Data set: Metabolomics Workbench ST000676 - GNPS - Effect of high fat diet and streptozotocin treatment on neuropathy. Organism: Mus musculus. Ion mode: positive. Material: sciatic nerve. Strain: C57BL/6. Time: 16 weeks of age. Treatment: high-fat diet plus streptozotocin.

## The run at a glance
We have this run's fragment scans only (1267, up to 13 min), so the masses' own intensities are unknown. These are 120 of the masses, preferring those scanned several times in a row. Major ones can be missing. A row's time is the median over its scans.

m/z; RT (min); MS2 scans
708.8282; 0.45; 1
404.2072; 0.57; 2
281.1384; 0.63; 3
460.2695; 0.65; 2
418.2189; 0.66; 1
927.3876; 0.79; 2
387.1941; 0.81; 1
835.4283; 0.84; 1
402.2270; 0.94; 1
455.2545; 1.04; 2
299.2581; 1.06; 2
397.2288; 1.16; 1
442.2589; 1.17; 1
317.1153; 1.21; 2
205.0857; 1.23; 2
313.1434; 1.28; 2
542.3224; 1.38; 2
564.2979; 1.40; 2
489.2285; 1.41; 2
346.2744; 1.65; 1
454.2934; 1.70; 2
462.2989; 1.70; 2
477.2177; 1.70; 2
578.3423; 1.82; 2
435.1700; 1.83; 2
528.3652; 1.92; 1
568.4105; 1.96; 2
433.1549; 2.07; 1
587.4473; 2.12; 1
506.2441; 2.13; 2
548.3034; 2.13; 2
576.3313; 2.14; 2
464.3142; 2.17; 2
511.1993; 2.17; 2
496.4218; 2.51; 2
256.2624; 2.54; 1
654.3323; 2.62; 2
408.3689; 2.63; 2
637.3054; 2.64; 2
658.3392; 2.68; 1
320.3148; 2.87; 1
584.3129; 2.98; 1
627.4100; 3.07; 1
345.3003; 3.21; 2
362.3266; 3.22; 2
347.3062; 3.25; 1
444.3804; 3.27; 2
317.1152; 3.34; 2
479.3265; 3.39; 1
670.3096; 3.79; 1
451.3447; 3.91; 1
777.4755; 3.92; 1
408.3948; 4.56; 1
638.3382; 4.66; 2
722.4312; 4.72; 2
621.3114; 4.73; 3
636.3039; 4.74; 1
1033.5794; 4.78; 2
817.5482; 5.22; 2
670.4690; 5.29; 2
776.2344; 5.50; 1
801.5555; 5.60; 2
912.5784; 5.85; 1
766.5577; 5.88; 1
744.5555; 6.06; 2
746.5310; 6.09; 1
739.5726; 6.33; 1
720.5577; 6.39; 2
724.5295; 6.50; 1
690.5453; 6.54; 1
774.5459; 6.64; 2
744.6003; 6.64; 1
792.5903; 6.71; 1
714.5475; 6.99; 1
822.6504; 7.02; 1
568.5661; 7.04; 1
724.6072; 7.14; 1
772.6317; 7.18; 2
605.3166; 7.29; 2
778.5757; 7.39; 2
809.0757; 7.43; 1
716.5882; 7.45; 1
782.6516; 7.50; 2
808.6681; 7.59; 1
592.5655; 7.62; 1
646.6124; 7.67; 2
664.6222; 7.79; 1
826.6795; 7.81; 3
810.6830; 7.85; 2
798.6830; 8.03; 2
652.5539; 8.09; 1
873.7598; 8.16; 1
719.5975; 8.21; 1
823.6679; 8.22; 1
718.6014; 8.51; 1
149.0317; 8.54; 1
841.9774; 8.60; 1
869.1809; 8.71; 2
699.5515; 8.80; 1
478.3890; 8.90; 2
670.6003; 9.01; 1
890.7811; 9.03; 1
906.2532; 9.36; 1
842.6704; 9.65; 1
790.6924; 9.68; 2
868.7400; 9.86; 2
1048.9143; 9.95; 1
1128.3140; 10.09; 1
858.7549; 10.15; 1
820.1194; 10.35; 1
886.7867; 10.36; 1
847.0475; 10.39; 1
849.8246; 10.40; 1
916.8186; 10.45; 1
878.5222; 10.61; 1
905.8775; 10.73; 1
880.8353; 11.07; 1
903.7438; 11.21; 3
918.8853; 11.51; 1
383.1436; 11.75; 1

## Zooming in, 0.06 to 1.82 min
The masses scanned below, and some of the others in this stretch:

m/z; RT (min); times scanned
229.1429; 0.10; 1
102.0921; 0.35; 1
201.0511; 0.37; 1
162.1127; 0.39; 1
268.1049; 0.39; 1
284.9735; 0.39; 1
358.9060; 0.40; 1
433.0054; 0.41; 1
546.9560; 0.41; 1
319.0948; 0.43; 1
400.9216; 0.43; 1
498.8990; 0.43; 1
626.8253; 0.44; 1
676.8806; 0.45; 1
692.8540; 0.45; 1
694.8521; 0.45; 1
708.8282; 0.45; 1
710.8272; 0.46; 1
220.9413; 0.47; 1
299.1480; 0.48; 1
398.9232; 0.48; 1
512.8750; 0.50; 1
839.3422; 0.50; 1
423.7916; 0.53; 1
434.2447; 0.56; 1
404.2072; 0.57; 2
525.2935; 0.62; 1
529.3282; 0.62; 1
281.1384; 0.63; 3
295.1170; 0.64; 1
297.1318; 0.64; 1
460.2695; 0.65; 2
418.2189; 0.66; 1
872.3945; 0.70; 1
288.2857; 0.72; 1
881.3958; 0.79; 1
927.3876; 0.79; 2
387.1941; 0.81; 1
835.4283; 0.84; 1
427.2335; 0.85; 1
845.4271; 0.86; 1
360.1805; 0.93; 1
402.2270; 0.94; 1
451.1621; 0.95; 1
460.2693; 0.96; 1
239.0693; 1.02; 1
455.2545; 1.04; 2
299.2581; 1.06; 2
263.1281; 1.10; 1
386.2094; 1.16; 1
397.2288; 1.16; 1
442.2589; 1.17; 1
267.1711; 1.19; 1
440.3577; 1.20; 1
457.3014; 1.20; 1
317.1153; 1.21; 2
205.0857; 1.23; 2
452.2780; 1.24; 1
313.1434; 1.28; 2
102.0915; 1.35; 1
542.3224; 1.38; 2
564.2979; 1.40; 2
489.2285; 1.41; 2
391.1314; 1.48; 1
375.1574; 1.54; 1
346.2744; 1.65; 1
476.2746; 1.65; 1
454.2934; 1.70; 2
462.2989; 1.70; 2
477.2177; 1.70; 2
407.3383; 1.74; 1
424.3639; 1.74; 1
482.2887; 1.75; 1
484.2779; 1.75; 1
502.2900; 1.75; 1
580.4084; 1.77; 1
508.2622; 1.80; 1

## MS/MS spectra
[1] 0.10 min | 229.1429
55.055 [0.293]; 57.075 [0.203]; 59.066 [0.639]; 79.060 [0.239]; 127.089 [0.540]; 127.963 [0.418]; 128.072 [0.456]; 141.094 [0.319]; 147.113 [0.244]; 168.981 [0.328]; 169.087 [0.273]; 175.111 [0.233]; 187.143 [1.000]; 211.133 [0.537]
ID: Mass differences fit H2O to 211.133, 3 H2O to 175.111. By mass alone: 169.087 C9H13O3+, 55.055 C4H7+. No confident formula. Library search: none.

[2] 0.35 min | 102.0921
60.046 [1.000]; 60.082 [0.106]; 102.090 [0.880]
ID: Best ion formula, uncertain: C5H12NO+. May be an in-source fragment.

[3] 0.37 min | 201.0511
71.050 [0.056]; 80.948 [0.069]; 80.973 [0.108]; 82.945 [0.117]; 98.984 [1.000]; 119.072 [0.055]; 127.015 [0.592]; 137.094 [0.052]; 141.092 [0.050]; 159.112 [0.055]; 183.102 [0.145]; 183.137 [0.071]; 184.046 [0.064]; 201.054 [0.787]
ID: By mass alone: 71.050 C4H7O+. No confident formula. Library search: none.

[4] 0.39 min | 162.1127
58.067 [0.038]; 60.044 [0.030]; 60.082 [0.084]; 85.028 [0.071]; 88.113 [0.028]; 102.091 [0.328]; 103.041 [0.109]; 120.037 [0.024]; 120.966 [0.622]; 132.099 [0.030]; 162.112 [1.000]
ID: Ion formula C7H16NO3+; adduct and structure open.

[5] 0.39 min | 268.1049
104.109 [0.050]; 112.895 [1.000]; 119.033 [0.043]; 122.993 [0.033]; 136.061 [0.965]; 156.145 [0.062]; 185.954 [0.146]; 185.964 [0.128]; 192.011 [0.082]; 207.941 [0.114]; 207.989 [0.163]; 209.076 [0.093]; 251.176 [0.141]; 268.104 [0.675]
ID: Ion formula C10H14N5O4+; adduct and structure open.

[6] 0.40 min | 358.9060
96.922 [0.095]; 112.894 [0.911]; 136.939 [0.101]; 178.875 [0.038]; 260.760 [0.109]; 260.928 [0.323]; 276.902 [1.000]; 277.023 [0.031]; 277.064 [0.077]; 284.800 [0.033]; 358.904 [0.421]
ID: Likely inorganic or metal-containing ion.

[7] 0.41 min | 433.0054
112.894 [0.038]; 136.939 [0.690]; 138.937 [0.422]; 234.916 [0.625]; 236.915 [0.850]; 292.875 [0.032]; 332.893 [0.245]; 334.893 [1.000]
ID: Likely inorganic or metal-containing ion.

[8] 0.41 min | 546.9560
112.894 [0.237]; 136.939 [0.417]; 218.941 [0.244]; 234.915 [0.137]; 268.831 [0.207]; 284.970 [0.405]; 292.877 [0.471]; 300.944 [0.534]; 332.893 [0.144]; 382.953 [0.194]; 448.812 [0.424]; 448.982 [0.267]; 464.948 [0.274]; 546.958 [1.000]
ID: Likely inorganic or metal-containing ion.

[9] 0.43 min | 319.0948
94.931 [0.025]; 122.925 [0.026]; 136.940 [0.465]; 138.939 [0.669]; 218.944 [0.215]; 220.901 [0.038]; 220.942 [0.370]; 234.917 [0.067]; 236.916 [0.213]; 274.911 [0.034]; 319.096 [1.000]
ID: Best ion formula, uncertain: C15H20KO5+. Another ion of the same compound would help confirm this. Much of the strong signal is not assigned to this ion.

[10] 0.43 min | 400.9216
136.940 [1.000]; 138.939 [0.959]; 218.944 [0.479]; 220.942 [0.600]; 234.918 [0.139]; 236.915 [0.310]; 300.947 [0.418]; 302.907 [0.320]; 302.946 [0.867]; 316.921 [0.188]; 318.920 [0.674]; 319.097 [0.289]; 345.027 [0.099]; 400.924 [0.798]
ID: Likely inorganic or metal-containing ion.

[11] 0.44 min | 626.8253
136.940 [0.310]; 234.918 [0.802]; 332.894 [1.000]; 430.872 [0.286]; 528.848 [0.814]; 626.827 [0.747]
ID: Likely inorganic or metal-containing ion.

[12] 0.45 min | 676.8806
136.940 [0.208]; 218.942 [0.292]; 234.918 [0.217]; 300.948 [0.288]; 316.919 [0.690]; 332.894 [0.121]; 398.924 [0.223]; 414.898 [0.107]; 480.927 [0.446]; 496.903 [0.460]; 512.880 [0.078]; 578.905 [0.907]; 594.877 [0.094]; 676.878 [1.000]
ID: Likely inorganic or metal-containing ion.

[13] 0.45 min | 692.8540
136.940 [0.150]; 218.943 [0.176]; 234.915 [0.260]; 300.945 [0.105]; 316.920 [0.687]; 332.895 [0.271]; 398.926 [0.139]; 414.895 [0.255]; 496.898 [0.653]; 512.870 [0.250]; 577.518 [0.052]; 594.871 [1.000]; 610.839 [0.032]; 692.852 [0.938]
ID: Likely inorganic or metal-containing ion.

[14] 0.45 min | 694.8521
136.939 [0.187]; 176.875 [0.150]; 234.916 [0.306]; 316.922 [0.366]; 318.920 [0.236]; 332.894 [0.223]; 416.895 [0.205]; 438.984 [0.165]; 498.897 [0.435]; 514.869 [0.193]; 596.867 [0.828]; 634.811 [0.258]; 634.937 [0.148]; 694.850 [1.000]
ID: Likely inorganic or metal-containing ion.

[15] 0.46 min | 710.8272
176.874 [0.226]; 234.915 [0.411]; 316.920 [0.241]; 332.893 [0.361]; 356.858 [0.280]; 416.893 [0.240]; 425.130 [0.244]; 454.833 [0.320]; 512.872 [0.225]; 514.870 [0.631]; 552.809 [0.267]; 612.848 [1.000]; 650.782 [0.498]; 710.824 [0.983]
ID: Probably not a sample metabolite as such: salt cluster ion, C9H13O20PNa7K2+.

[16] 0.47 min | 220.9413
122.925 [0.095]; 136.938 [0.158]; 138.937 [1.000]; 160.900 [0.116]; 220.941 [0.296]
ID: Likely inorganic or metal-containing ion.

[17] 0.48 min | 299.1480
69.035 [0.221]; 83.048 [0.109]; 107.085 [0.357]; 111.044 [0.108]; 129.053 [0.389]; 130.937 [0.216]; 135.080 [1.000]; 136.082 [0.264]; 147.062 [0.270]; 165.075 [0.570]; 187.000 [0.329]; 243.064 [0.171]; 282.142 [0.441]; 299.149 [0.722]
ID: By mass alone: 107.085 C8H11+. No confident formula. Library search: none.

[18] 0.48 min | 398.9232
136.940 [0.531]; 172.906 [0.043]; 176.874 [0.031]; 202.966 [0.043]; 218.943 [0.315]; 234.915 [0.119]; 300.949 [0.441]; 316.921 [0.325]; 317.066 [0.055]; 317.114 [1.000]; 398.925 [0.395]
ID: Likely inorganic or metal-containing ion.

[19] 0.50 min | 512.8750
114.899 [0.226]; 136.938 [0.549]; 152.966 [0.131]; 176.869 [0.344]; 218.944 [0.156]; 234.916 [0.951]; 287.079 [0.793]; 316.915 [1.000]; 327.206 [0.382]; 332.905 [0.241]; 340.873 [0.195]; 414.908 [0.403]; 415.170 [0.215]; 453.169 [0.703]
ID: Likely inorganic or metal-containing ion. This scan alone may not settle the call.

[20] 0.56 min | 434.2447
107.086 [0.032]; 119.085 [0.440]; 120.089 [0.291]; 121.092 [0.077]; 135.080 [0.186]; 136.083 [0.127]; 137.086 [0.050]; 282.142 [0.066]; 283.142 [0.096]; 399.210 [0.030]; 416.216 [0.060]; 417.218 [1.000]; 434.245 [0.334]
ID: Best ion formula, uncertain: C26H32N3O3+. This scan alone may not settle the call.
Peak assignments: 434.245 = C26H32N3O3+ (precursor) | 417.218 = C26H29N2O3+ loss of NH3 | 135.080 = C9H11O+ | 119.085 = C9H11+

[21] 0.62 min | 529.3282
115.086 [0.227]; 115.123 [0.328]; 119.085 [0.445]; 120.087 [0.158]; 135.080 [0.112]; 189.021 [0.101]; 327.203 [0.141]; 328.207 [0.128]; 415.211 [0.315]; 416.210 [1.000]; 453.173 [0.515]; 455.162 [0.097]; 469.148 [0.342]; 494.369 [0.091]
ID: By mass alone: 119.085 C9H11+, 115.123 C6H15N2+, 115.086 C5H11N2O+. No confident formula. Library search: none.

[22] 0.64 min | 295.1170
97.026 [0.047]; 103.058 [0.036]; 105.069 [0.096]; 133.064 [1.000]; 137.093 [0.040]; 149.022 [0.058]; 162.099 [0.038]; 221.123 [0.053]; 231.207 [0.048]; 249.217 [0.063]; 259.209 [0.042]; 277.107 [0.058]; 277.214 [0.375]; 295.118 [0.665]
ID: Best ion formula, uncertain: C15H19O6+. This scan alone may not settle the call.

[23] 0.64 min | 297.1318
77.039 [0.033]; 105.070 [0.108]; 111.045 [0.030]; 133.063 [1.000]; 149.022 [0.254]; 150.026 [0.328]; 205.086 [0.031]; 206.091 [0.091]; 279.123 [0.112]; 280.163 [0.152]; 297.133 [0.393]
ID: By mass alone: 105.070 C8H9+. No confident formula. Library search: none.

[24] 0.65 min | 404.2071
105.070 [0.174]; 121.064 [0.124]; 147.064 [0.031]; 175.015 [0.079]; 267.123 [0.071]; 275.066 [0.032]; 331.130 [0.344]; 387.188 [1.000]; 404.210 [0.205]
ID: Best ion formula, uncertain: C22H30NO6+. Much of the strong signal is not assigned to this ion.

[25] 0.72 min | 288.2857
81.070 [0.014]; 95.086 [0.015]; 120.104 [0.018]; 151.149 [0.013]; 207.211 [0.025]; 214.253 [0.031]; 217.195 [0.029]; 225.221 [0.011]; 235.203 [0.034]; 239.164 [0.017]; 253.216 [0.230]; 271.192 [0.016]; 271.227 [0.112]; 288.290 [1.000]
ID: By mass alone: 81.070 C6H9+. No confident formula. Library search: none.

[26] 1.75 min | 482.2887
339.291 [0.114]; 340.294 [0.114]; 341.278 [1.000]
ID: Ion formula C22H45NO8P+; adduct and structure open. This scan alone may not settle the call.

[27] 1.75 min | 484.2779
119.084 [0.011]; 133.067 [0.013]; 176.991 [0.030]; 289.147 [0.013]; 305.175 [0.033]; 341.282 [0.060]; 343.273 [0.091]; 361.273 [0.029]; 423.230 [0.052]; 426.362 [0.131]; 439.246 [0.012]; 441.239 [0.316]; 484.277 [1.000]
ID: Tentatively the lipid LPE O-18:3 (C23H44NO6P, [M+Na]+).
Peak assignments: 484.277 = C23H44NNaO6P+ (precursor) | 441.239 = C21H39NaO6P+ loss of C2H5N | 341.282 = C22H38NaO+ | 176.991 = C3H7NaO5P+

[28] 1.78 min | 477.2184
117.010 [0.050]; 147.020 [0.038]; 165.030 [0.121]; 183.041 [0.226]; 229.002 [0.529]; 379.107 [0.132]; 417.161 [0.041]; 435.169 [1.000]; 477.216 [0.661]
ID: Best ion formula, uncertain: C22H39O7P2+.
Peak assignments: 477.216 = C22H39O7P2+ (precursor) | 435.169 = C19H33O7P2+ loss of C3H6 | 417.161 = C19H31O6P2+ loss of C3H8O | 379.107 = C15H25O7P2+ loss of C7H14 | 229.002 = C5H11O6P2+

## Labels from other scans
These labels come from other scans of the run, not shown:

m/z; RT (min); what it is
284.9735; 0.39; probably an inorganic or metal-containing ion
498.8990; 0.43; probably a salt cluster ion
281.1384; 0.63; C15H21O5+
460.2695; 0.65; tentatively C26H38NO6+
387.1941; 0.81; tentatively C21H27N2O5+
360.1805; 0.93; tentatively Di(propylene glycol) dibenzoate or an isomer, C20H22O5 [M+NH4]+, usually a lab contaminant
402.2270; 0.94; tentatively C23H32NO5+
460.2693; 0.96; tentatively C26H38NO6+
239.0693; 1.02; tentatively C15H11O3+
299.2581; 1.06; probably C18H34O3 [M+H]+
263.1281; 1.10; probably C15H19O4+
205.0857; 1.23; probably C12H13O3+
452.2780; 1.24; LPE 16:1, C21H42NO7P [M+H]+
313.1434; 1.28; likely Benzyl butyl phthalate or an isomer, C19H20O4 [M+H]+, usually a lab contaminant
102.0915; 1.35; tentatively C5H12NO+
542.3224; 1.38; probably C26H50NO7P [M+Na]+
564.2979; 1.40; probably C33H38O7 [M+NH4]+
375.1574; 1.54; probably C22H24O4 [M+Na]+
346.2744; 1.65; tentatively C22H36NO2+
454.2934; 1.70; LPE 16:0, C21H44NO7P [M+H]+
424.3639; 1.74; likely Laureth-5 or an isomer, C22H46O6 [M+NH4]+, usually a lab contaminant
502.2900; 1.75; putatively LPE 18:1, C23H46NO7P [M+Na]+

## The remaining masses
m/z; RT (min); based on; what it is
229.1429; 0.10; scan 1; not assigned
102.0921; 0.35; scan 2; tentatively C5H12NO+
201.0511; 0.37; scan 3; not assigned
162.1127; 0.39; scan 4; probably C7H16NO3+
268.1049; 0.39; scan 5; probably C10H14N5O4+
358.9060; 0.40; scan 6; probably an inorganic or metal-containing ion
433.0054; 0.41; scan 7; probably an inorganic or metal-containing ion
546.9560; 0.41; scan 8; probably an inorganic or metal-containing ion
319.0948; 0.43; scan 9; tentatively C15H20KO5+ (the spectrum may be mixed)
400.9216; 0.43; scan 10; probably an inorganic or metal-containing ion
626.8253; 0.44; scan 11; probably an inorganic or metal-containing ion
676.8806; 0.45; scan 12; probably an inorganic or metal-containing ion
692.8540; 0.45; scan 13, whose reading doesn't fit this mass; not assigned
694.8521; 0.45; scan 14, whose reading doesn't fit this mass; not assigned
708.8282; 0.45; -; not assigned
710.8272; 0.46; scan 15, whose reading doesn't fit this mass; not assigned
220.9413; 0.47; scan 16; probably an inorganic or metal-containing ion
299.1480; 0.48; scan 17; not assigned
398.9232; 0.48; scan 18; probably an inorganic or metal-containing ion
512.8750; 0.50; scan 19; probably an inorganic or metal-containing ion
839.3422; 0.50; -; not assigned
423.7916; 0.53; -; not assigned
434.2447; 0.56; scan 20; tentatively C26H32N3O3+
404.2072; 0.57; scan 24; tentatively C22H30NO6+ (the spectrum may be mixed)
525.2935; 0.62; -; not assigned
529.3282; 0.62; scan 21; not assigned
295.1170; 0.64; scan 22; tentatively C15H19O6+
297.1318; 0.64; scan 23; not assigned
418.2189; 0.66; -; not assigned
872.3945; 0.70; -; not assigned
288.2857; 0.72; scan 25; not assigned
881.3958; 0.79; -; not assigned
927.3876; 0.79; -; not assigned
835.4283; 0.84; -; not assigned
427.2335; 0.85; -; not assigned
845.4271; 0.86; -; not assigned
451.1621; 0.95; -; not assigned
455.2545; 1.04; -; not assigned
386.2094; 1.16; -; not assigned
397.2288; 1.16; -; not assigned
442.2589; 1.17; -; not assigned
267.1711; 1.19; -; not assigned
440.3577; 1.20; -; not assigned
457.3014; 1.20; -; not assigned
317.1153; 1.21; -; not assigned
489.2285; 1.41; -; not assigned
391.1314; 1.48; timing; probably [M+K]+ of the molecule that gives 375.1574 (C22H24O4)
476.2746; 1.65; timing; probably [M+Na]+ of the molecule that gives 454.2934 (LPE 16:0)
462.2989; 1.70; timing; probably [M+H]+ of the molecule that gives 484.2779 (tentatively LPE O-18:3)
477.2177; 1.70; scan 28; tentatively C22H39O7P2+
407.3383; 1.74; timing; probably [M+H]+ of the molecule that gives 424.3639 (likely Laureth-5 or an isomer), usually a lab contaminant
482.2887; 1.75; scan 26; probably C22H45NO8P+
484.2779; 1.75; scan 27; tentatively LPE O-18:3, C23H44NO6P [M+Na]+
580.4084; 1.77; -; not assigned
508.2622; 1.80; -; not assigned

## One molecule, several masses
- At 1.54 min, 2 masses probably come from one molecule, C22H24O4: 375.1574 [M+Na]+ and 391.1314 [M+K]+.
- At 1.70 min, 2 masses probably come from one molecule, LPE 16:0 (C21H44NO7P): 454.2934 [M+H]+ and 476.2746 [M+Na]+.
- At 1.74 min, 2 masses probably come from one molecule, likely Laureth-5 or an isomer (C22H46O6), usually a lab contaminant: 424.3639 [M+NH4]+ and 407.3383 [M+H]+.
- At 1.75 min, 2 masses probably come from one molecule, tentatively LPE O-18:3 (C23H44NO6P): 484.2779 [M+Na]+ and 462.2989 [M+H]+.